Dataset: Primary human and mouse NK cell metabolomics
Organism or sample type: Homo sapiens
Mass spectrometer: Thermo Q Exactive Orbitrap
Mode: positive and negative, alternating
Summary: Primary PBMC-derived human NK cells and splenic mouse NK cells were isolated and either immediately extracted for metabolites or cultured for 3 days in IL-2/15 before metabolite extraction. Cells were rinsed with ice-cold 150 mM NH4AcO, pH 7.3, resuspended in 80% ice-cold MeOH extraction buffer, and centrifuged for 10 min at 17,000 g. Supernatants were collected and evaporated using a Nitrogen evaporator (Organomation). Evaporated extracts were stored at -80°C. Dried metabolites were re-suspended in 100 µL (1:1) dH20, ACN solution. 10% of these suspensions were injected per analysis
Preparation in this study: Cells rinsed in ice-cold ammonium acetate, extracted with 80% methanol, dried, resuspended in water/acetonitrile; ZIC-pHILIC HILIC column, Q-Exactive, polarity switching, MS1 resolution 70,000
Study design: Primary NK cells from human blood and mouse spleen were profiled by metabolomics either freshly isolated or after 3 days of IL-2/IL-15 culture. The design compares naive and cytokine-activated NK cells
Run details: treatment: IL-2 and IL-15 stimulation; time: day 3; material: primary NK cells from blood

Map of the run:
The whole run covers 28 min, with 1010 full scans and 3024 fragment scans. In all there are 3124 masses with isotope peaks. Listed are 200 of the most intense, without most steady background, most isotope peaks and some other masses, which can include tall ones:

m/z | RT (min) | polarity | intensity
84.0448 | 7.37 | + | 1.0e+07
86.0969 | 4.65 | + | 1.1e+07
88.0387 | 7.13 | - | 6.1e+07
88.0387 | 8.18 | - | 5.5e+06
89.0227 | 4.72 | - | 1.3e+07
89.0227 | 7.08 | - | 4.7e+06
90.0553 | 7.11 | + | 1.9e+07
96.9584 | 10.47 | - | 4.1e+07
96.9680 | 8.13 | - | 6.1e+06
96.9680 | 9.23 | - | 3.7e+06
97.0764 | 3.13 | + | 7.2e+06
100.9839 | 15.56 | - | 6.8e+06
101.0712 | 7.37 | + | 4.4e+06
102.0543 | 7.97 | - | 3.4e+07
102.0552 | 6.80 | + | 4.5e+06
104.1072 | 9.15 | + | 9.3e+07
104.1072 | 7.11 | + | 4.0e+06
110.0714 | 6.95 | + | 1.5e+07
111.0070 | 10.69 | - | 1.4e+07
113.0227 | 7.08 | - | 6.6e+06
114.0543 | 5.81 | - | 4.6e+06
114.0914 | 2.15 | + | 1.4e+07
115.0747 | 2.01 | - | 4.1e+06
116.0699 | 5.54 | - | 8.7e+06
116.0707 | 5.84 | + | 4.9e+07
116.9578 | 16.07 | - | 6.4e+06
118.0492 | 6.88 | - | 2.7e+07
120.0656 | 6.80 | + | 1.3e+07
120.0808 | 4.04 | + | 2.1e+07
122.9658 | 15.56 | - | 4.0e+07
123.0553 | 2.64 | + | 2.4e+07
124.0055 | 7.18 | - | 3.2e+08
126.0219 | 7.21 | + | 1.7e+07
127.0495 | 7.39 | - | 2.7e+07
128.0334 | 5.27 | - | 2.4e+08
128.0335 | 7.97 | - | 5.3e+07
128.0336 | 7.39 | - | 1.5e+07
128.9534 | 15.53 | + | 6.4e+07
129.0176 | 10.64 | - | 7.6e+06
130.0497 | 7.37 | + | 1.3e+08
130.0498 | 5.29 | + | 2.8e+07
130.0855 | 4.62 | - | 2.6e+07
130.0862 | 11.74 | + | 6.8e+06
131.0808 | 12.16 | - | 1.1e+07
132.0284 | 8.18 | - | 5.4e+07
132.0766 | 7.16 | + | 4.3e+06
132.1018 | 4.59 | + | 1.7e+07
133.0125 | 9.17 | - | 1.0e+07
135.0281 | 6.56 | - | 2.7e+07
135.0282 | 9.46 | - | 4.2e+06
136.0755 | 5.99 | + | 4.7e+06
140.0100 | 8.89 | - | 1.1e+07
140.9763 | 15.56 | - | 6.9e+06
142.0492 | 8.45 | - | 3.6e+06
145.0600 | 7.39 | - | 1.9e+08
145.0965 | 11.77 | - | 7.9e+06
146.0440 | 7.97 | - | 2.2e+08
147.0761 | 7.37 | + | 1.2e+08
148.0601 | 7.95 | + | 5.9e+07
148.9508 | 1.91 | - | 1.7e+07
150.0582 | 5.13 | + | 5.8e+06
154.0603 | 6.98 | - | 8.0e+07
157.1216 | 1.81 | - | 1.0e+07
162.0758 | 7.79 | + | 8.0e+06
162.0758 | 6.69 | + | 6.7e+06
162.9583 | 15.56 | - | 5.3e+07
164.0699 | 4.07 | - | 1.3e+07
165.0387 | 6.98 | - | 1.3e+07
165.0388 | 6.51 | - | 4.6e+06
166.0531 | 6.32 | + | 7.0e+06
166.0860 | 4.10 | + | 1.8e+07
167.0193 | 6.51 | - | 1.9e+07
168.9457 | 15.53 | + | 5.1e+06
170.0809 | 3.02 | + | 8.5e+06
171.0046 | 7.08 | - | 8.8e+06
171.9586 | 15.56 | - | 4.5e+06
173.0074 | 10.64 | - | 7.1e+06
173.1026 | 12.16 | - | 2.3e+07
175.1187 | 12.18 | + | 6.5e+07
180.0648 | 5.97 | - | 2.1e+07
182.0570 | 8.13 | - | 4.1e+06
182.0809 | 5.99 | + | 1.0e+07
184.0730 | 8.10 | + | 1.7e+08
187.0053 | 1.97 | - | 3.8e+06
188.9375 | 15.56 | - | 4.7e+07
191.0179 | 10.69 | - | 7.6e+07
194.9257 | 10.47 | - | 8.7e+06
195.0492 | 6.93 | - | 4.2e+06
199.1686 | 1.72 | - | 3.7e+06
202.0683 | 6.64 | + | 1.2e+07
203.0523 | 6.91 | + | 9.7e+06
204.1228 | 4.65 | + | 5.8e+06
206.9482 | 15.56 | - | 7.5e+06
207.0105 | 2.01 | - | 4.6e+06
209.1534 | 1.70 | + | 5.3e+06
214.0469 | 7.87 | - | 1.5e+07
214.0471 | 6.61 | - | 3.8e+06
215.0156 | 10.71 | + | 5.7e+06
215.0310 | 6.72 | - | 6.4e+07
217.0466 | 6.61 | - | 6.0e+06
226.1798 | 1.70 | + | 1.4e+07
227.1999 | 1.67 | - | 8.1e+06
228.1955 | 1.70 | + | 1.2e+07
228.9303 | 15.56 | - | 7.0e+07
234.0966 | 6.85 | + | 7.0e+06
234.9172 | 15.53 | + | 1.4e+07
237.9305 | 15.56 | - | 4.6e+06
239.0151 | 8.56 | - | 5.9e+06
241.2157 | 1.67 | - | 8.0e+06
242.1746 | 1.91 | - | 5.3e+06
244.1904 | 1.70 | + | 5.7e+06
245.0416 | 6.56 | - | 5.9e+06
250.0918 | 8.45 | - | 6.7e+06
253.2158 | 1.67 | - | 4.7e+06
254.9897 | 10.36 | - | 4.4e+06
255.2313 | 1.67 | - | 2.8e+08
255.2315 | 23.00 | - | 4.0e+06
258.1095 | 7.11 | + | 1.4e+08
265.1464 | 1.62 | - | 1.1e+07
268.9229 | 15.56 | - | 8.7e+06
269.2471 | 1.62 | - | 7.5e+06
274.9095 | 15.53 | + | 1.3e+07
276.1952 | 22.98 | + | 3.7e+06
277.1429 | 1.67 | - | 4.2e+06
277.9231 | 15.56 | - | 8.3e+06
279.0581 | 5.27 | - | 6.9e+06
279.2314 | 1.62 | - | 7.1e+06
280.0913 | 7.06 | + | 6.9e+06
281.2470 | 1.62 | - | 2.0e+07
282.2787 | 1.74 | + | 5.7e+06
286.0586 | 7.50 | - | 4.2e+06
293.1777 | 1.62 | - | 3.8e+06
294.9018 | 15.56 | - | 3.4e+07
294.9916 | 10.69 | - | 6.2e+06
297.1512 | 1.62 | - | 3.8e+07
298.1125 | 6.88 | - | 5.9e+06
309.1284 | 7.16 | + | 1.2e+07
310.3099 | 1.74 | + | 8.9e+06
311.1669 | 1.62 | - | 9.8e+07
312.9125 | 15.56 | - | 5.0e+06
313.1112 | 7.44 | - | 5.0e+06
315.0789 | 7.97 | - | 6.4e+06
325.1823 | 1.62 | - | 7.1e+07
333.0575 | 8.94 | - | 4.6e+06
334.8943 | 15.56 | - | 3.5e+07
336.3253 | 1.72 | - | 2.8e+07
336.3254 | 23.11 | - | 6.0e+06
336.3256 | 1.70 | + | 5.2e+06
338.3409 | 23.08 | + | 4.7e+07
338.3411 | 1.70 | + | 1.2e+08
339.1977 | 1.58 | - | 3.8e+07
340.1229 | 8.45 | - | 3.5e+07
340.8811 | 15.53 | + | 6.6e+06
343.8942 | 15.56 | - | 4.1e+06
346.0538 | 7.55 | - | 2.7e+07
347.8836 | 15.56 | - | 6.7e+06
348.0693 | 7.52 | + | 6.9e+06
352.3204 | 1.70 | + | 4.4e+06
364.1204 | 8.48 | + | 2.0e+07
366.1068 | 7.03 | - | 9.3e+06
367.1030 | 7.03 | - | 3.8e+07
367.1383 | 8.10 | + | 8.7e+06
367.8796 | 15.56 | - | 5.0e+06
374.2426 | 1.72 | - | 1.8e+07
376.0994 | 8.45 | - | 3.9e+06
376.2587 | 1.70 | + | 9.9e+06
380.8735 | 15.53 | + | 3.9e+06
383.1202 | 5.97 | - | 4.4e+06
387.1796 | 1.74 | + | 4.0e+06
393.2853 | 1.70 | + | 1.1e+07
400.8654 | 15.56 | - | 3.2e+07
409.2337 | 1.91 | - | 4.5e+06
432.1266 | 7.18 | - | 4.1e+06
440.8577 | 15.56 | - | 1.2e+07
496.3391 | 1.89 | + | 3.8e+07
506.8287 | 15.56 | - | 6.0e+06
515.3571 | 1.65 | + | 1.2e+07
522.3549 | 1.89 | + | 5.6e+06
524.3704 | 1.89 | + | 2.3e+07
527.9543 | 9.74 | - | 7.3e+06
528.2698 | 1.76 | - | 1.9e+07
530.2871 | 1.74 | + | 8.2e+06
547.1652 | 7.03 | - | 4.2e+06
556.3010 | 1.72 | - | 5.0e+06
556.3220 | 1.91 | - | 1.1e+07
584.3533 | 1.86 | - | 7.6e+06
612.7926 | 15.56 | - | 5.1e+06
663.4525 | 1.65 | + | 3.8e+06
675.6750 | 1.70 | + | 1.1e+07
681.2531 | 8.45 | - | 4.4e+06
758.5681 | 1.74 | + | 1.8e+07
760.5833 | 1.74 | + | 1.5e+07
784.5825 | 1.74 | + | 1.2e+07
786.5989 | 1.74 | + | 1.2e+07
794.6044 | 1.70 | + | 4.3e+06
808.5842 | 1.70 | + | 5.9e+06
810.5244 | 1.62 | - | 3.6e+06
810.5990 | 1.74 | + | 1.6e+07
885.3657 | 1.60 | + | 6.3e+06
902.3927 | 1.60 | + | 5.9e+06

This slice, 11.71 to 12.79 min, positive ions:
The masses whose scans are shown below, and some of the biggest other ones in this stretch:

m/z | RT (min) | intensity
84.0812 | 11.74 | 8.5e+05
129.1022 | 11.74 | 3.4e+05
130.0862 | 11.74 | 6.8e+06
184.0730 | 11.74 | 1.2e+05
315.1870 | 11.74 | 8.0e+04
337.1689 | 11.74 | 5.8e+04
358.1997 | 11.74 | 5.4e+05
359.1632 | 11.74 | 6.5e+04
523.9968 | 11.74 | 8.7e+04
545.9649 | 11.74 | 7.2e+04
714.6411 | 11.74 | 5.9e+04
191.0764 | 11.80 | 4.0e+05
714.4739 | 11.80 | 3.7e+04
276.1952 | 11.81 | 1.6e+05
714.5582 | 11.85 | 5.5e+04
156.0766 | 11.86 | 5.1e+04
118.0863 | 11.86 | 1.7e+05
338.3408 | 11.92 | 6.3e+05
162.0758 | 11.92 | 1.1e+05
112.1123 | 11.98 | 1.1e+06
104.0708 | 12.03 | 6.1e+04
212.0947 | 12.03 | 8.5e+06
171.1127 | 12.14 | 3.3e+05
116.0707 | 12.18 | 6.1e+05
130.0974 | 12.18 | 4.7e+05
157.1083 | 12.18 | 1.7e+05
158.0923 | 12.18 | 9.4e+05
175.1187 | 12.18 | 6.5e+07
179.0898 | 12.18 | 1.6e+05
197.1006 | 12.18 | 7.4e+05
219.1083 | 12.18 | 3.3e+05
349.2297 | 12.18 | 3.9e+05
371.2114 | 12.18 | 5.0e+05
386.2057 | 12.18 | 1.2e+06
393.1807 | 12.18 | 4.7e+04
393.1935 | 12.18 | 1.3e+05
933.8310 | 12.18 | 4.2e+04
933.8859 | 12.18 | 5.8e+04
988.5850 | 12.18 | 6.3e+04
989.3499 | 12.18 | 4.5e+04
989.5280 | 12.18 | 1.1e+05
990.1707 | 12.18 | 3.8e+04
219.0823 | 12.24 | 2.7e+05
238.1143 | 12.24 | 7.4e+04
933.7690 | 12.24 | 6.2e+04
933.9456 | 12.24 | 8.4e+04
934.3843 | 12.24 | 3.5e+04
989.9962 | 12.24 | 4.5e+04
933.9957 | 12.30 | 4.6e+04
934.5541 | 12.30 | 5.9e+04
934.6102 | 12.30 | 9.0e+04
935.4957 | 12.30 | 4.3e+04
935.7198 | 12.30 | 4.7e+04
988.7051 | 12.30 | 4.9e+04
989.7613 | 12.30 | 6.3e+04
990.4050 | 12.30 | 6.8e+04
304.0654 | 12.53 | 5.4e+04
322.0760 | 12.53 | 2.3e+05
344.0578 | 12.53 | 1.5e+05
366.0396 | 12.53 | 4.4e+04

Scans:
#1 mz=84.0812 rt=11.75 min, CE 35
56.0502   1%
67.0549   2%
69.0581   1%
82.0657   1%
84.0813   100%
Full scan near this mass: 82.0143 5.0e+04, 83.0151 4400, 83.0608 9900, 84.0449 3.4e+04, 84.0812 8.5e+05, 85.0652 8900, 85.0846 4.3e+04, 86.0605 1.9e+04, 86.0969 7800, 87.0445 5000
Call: C5H10N+; most likely C5H9N as [M+H]+. No structure assigned.
Fragment ions:
56.0502 C3H6N+
67.0549 C5H7+
84.0813 precursor

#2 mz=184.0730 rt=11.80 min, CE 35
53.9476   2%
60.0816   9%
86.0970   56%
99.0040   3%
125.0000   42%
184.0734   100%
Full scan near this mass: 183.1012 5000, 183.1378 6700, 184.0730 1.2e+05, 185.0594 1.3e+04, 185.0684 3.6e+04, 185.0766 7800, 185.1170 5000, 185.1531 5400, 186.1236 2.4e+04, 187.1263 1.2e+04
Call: The ion is C5H15NO4P+.
Chance of each structure for C5H14NO4P [M]+:
Phosphocholine, C[N+](C)(C)CCOP(=O)([O-])O, p=0.48
not listed, p=0.52
Fragment ions:
60.0816 C3H10N+
86.0970 C5H12N+
125.0000 C2H6O4P+
184.0734 precursor

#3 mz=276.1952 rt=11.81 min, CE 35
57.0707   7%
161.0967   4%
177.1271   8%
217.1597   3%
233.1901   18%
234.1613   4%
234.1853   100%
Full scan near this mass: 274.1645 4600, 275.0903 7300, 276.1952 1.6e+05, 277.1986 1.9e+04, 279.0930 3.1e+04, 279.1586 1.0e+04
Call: The ion is C17H26NO2+.
Chance of each structure for C17H25NO2 [M+H]+:
CC(C)(C)c1cc(C2CC(=O)N2)cc(C(C)(C)C)c1O (in silico), p=0.10
3-(3,5-ditert-butyl-2-hydroxyphenyl)prop-2-enamide, CC(C)(C)c1cc(C=CC(N)=O)c(O)c(C(C)(C)C)c1, p=0.03
not listed, p=0.87
Fragment ions:
57.0707 C4H9+
177.1271 C12H17O+
233.1901 C16H25O+
234.1853 C15H24NO+

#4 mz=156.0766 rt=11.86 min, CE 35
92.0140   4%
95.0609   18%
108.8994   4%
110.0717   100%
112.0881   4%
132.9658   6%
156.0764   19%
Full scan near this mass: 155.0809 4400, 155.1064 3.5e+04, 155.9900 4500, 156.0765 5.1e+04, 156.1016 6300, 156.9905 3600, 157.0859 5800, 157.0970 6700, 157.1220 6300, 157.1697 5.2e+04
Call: C6H10N3O2+; most likely C6H9N3O2 as [M+H]+. No structure assigned.
Chance of each structure for C6H9N3O2 [M+H]+:
histidine, NC(Cc1c[nH]cn1)C(=O)O, p=0.46
3-Imidazolyl-alanine, NC(Cc1ncc[nH]1)C(=O)O, p=0.04
not listed, p=0.50
Fragment ions:
95.0609 C5H7N2+
110.0717 C5H8N3+
112.0881 C5H10N3+
156.0764 precursor

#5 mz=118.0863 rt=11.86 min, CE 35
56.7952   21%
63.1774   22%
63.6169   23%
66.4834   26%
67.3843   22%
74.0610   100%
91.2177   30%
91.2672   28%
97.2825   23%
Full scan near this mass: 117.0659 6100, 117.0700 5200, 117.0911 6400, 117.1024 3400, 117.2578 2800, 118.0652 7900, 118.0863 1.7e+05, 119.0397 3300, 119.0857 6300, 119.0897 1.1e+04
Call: The ion is C5H12NO2+. This scan alone may not settle the call. Some main peaks are unassigned, so the spectrum may be mixed.

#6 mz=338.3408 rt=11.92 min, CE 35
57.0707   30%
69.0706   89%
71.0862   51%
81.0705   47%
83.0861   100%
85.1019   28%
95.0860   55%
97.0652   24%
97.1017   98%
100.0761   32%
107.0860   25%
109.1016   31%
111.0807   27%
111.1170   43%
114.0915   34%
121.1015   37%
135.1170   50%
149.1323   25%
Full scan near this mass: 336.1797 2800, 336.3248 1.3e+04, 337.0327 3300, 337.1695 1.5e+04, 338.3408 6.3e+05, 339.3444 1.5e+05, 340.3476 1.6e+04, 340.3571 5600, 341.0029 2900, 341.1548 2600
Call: C22H44NO+; most likely C22H43NO as [M+H]+. No structure assigned. Likely class: Fatty Acyls.
Fragment ions:
57.0707 C4H9+
69.0706 C5H9+
71.0862 C5H11+
81.0705 C6H9+
83.0861 C6H11+
85.1019 C6H13+
95.0860 C7H11+
97.0652 C6H9O+
97.1017 C7H13+
100.0761 C5H10NO+
107.0860 C8H11+
109.1016 C8H13+
111.0807 C7H11O+
111.1170 C8H15+
114.0915 C6H12NO+
121.1015 C9H13+
135.1170 C10H15+
149.1323 C11H17+

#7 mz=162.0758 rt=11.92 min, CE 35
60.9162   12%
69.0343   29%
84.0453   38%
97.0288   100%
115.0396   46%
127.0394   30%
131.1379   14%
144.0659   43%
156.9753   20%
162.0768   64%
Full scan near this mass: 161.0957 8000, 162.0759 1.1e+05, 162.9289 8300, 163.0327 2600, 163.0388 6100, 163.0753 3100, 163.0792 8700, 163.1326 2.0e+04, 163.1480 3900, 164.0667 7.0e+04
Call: The ion is C6H12NO4+.
Fragment ions:
69.0343 C4H5O+
84.0453 C4H6NO+
97.0288 C5H5O2+
115.0396 C5H7O3+
127.0394 C6H7O3+
144.0659 C6H10NO3+
162.0768 precursor

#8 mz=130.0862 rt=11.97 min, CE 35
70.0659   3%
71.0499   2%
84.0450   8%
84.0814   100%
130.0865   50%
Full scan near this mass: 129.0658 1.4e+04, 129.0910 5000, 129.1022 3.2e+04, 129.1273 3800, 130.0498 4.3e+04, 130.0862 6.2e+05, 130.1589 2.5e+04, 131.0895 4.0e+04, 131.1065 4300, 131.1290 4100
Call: Tentatively Pipecolic acid, O=C(O)C1CCCCN1 (C6H11NO2, [M+H]+). Likely class: Carboxylic acids and derivatives.
Chance of each structure for C6H11NO2 [M+H]+:
Pipecolic acid, O=C(O)C1CCCCN1, p=0.69
not listed, p=0.31
Fragment ions:
84.0450 C4H6NO+
84.0814 C5H10N+
130.0865 precursor

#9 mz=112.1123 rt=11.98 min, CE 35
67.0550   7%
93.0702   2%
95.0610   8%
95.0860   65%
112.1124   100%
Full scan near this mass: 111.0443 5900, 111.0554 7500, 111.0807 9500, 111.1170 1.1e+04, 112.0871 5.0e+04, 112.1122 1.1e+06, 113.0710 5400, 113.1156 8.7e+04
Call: The ion is C7H14N+.
Fragment ions:
67.0550 C5H7+
95.0860 C7H11+
112.1124 precursor

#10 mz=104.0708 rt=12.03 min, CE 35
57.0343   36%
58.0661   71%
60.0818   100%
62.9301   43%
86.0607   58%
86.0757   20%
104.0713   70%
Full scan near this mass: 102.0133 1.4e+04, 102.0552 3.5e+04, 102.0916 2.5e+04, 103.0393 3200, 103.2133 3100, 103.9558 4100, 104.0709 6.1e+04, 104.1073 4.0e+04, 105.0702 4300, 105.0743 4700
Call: Likely 3-aminoisobutanoic acid, CC(CN)C(=O)O or a close isomer (C4H9NO2, [M+H]+).
Chance of each structure for C4H9NO2 [M+H]+:
3-aminoisobutanoic acid, CC(CN)C(=O)O, p=0.35
not listed, p=0.65
Fragment ions:
57.0343 C3H5O+
58.0661 C3H8N+
60.0818 C3H10N+
86.0607 C4H8NO+
104.0713 precursor

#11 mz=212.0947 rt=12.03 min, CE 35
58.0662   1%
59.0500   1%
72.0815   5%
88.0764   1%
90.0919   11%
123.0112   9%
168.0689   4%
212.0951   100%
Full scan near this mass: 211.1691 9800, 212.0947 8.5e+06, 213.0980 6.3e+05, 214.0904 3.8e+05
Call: The ion is C7H18NO4S+.
Fragment ions:
58.0662 C3H8N+
59.0500 C3H7O+
72.0815 C4H10N+
88.0764 C4H10NO+
90.0919 C4H12NO+
123.0112 C3H7O3S+
168.0689 C5H14NO3S+
212.0951 precursor

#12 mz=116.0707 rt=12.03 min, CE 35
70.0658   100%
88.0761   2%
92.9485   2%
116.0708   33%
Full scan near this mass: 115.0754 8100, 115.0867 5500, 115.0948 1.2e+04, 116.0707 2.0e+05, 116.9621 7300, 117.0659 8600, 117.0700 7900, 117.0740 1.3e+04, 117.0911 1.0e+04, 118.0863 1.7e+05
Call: The ion is C5H10NO2+. Likely class: Carboxylic acids and derivatives. May be an in-source fragment.
Fragment ions:
70.0658 C4H8N+
116.0708 precursor

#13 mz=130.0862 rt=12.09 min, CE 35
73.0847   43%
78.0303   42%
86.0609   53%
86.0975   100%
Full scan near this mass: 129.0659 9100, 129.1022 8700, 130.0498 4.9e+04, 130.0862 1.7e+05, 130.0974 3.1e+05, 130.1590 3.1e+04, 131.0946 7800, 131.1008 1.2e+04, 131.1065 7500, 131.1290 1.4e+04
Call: The ion is C6H12NO2+.
Fragment ions:
86.0609 C4H8NO+
86.0975 C5H12N+

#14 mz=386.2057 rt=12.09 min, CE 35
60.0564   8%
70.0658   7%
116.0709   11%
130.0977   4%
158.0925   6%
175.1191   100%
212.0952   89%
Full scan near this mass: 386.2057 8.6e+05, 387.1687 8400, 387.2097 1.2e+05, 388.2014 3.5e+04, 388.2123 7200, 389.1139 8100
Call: Small ions: 116.0709 C5H10NO2+, 70.0658 C4H8N+.

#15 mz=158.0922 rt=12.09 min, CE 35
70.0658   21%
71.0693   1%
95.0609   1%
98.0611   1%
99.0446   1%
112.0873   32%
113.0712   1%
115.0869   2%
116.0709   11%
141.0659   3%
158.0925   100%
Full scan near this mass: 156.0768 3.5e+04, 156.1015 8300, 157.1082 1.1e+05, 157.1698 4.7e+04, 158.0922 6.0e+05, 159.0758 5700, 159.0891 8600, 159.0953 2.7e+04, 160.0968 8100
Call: The ion is C6H12N3O2+.
Fragment ions:
70.0658 C4H8N+
112.0873 C5H10N3+
113.0712 C5H9N2O+
115.0869 C5H11N2O+
116.0709 C5H10NO2+
141.0659 C6H9N2O2+
158.0925 precursor

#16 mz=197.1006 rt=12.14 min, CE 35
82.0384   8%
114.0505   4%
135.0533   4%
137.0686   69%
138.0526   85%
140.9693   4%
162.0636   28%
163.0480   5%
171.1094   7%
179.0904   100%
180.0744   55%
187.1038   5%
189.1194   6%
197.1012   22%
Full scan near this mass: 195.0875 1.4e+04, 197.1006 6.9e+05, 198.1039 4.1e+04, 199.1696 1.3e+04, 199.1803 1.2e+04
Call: Arginine, C6H14N4O2, [M+Na]+, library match (level 2). SMILES N=C(N)NCCCC(N)C(=O)O No standard was run, so an isomer is possible.
Fragment ions:
135.0533 C5H8N2NaO+
137.0686 C5H10N2NaO+
138.0526 C5H9NNaO2+
179.0904 C6H12N4NaO+
180.0744 C6H11N3NaO2+
197.1012 precursor

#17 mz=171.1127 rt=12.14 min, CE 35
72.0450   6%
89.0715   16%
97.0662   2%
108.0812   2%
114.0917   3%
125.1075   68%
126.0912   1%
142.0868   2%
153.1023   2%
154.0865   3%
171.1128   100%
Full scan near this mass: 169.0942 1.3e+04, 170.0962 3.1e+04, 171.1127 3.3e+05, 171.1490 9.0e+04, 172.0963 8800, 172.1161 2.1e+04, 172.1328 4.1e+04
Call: The ion is C8H15N2O2+.
Fragment ions:
72.0450 C3H6NO+
89.0715 C3H9N2O+
114.0917 C6H12NO+
125.1075 C7H13N2+
154.0865 C8H12NO2+
171.1128 precursor

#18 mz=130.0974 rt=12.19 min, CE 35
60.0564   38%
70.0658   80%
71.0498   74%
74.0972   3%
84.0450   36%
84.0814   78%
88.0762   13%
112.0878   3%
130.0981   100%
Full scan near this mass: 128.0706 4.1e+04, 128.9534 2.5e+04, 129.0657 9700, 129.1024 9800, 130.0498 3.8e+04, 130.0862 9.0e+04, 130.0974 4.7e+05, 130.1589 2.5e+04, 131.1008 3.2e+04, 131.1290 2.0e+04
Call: C5H12N3O+; most likely C5H11N3O as [M+H]+. No structure assigned.
Chance of each structure:
4-guanidinobutanal, N=C(N)NCCCC=O as [M+H]+, p=0.18
1-(diaminomethylidene)pyrrolidin-1-ium-2-ol, NC(N)=[N+]1CCCC1O as [M+H]+, p=0.11
not listed, p=0.71
Fragment ions:
70.0658 C4H8N+
71.0498 C4H7O+
84.0450 C4H6NO+
88.0762 C4H10NO+
130.0981 precursor

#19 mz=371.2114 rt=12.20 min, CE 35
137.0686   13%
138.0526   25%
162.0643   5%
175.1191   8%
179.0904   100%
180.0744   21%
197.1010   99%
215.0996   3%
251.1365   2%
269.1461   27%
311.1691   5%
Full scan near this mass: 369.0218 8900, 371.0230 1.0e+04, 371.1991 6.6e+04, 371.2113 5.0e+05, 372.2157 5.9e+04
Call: Appears at about the same time as scan 16, and together they fit one molecule, C6H14N4O2, as [M+Na]+ there and [2M+Na]+ here. So this ion is probably C12H28N8NaO4+.
Fragment ions:
162.0643 C6H9N3NaO+
175.1191 C6H15N4O2+

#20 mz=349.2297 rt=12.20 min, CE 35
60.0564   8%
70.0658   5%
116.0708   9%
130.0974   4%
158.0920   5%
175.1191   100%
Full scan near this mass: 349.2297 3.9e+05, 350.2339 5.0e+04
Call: Appears at about the same time as scan 16, and the two masses fit one molecule, C6H14N4O2, as [M+Na]+ there and [2M+H]+ here. So this ion is probably C12H29N8O4+.
Fragment ions:
70.0658 C4H8N+
116.0708 C5H10NO2+
158.0920 C6H12N3O2+
175.1191 C6H15N4O2+

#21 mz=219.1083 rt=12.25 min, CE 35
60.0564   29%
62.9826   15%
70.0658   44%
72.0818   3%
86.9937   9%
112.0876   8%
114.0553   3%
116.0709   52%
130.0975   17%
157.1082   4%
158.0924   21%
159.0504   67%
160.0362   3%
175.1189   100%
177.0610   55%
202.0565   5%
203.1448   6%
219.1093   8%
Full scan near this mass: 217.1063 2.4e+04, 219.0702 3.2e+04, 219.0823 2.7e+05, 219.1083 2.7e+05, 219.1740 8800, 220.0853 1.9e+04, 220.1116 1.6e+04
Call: C7H15N4O4+; most likely C7H14N4O4 as [M+H]+. No structure assigned.
Chance of each structure for C7H14N4O4 [M+H]+:
2-(carboxyamino)-5-(diaminomethylideneamino)pentanoic acid, NC(N)=NCCCC(NC(=O)O)C(=O)O (in silico), p=0.09
N=C(NCCCC(N)C(=O)O)NC(=O)O (in silico), p=0.07
N=C(N)N(CCCC(N)C(=O)O)C(=O)O (in silico), p=0.03
not listed, p=0.81
Fragment ions:
70.0658 C4H8N+
112.0876 C5H10N3+
116.0709 C5H10NO2+
130.0975 C5H12N3O+
158.0924 C6H12N3O2+
175.1189 C6H15N4O2+
219.1093 precursor

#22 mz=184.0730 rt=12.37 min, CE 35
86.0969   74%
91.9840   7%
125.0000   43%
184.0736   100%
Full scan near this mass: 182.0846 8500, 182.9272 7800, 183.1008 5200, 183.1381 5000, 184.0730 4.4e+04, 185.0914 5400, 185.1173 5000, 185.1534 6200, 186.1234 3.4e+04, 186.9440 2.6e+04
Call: The ion is C5H15NO4P+.
Fragment ions:
86.0969 C5H12N+
125.0000 C2H6O4P+
184.0736 precursor

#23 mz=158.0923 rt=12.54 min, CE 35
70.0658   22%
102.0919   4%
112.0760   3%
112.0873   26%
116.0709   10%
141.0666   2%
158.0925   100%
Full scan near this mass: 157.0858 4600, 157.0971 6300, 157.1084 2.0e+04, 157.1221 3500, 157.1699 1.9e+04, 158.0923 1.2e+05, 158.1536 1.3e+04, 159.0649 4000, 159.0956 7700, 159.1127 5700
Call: C6H12N3O2+; most likely C6H11N3O2 as [M+H]+. No structure assigned. Likely class: Carboxylic acids and derivatives.
Chance of each structure for C6H11N3O2 [M+H]+:
NC1=NCCCC(C(=O)O)N1, p=0.18
not listed, p=0.82
Fragment ions:
70.0658 C4H8N+
102.0919 C5H12NO+
112.0873 C5H10N3+
116.0709 C5H10NO2+
141.0666 C6H9N2O2+
158.0925 precursor

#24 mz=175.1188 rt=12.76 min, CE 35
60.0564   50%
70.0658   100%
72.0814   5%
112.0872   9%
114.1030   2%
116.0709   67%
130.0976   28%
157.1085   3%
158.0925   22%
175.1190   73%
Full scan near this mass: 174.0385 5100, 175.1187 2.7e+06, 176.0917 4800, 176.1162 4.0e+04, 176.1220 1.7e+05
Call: This mass peaks at the same time as that of scan 16, and together they fit one molecule, C6H14N4O2, as [M+Na]+ there and [M+H]+ here. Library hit: Arginine; C6H14N4O2; [M+H]+; N=C(N)NCCCC(N)C(=O)O.
Fragment ions:
70.0658 C4H8N+
72.0814 C4H10N+
112.0872 C5H10N3+
114.1030 C5H12N3+
116.0709 C5H10NO2+ from *CCCC(N)C(=O)O
130.0976 C5H12N3O+
157.1085 C6H13N4O+
158.0925 C6H12N3O2+
175.1190 precursor

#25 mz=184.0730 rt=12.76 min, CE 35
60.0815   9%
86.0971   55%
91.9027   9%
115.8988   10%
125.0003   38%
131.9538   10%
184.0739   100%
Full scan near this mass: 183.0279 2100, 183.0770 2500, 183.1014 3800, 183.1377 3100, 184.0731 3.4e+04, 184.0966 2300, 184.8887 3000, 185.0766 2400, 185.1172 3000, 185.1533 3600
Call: The ion is C5H15NO4P+.
Chance of each structure for C5H14NO4P [M]+:
Phosphocholine, C[N+](C)(C)CCOP(=O)([O-])O, p=0.47
not listed, p=0.53
Fragment ions:
60.0815 C3H10N+
86.0971 C5H12N+
125.0003 C2H6O4P+
184.0739 precursor

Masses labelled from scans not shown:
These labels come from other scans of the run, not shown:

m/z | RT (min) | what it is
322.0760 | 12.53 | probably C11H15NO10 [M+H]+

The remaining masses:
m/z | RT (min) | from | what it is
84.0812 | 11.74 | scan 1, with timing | C5H10N+, probably an in-source fragment of the molecule that gives 130.0862 (tentatively Pipecolic acid)
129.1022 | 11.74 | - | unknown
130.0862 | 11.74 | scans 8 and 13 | tentatively Pipecolic acid, C6H11NO2 [M+H]+
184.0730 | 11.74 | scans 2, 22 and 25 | C5H15NO4P+
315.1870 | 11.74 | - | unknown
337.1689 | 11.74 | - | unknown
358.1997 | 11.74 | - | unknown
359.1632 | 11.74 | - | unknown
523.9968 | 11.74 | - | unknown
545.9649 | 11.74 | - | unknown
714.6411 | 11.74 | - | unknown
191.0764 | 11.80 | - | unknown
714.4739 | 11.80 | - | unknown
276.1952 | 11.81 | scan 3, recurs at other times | C17H26NO2+ (perhaps background, or a peak's tail)
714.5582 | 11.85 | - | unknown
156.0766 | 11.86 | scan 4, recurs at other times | probably C6H9N3O2 [M+H]+ (perhaps background, or a peak's tail)
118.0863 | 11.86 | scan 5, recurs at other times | probably C5H12NO2+ (the spectrum may be mixed) (perhaps background, or a peak's tail)
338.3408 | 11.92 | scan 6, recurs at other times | probably C22H43NO [M+H]+ (perhaps background, or a peak's tail)
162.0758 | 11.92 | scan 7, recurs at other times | C6H12NO4+ (perhaps background, or a peak's tail)
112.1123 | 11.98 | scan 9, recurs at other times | C7H14N+ (perhaps background, or a peak's tail)
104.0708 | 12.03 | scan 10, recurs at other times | likely 3-aminoisobutanoic acid or an isomer, C4H9NO2 [M+H]+ (perhaps background, or a peak's tail)
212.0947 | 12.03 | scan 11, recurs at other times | C7H18NO4S+ (perhaps background, or a peak's tail)
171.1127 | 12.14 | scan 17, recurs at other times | C8H15N2O2+ (perhaps background, or a peak's tail)
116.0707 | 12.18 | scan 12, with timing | C5H10NO2+, probably an in-source fragment of the molecule that gives 175.1187 (putatively Arginine)
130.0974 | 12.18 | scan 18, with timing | C5H12N3O+, probably an in-source fragment of the molecule that gives 175.1187 (putatively Arginine)
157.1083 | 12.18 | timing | probably [M+H-H2O]+ of the molecule that gives 175.1187 (putatively Arginine)
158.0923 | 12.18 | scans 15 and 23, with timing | probably [M+H-NH3]+ of the molecule that gives 175.1187 (putatively Arginine)
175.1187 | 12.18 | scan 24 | putatively Arginine, C6H14N4O2 [M+H]+
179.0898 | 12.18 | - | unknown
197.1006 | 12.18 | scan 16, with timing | probably [M+Na]+ of the molecule that gives 175.1187 (putatively Arginine)
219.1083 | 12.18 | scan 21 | probably C7H14N4O4 [M+H]+
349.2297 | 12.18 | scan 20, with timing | probably [2M+H]+ of the molecule that gives 175.1187 (putatively Arginine)
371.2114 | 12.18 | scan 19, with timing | probably [2M+Na]+ of the molecule that gives 175.1187 (putatively Arginine)
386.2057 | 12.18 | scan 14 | unknown
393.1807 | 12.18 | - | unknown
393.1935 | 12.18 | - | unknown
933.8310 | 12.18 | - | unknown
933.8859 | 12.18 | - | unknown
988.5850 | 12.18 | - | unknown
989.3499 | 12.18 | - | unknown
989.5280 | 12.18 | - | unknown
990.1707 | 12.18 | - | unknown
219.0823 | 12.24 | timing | probably [M+2Na-H]+ of the molecule that gives 175.1187 (putatively Arginine)
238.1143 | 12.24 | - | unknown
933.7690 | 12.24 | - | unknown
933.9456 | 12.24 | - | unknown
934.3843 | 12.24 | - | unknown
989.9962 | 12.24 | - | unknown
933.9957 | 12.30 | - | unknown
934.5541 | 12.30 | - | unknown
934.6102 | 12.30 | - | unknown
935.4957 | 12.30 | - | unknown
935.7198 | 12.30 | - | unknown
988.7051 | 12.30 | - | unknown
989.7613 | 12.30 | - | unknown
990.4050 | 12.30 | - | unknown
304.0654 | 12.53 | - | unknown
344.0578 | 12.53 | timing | probably [M+Na]+ of the molecule that gives 322.0760 (C11H15NO10)
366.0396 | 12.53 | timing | probably [M+2Na-H]+ of the molecule that gives 322.0760 (C11H15NO10)

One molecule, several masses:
- At 11.74 min, 2 masses probably come from one molecule, tentatively Pipecolic acid (C6H11NO2): 130.0862 [M+H]+ and 84.0812 fragment.
- At 12.18 min, 9 masses probably come from one molecule, putatively Arginine (C6H14N4O2): 175.1187 [M+H]+, 197.1006 [M+Na]+, 157.1083 [M+H-H2O]+, 219.0823 [M+2Na-H]+, 349.2297 [2M+H]+, 371.2114 [2M+Na]+, 158.0923 [M+H-NH3]+, 116.0707 fragment and 130.0974 fragment.
- At 12.53 min, 3 masses probably come from one molecule, C11H15NO10: 322.0760 [M+H]+, 344.0578 [M+Na]+ and 366.0396 [M+2Na-H]+.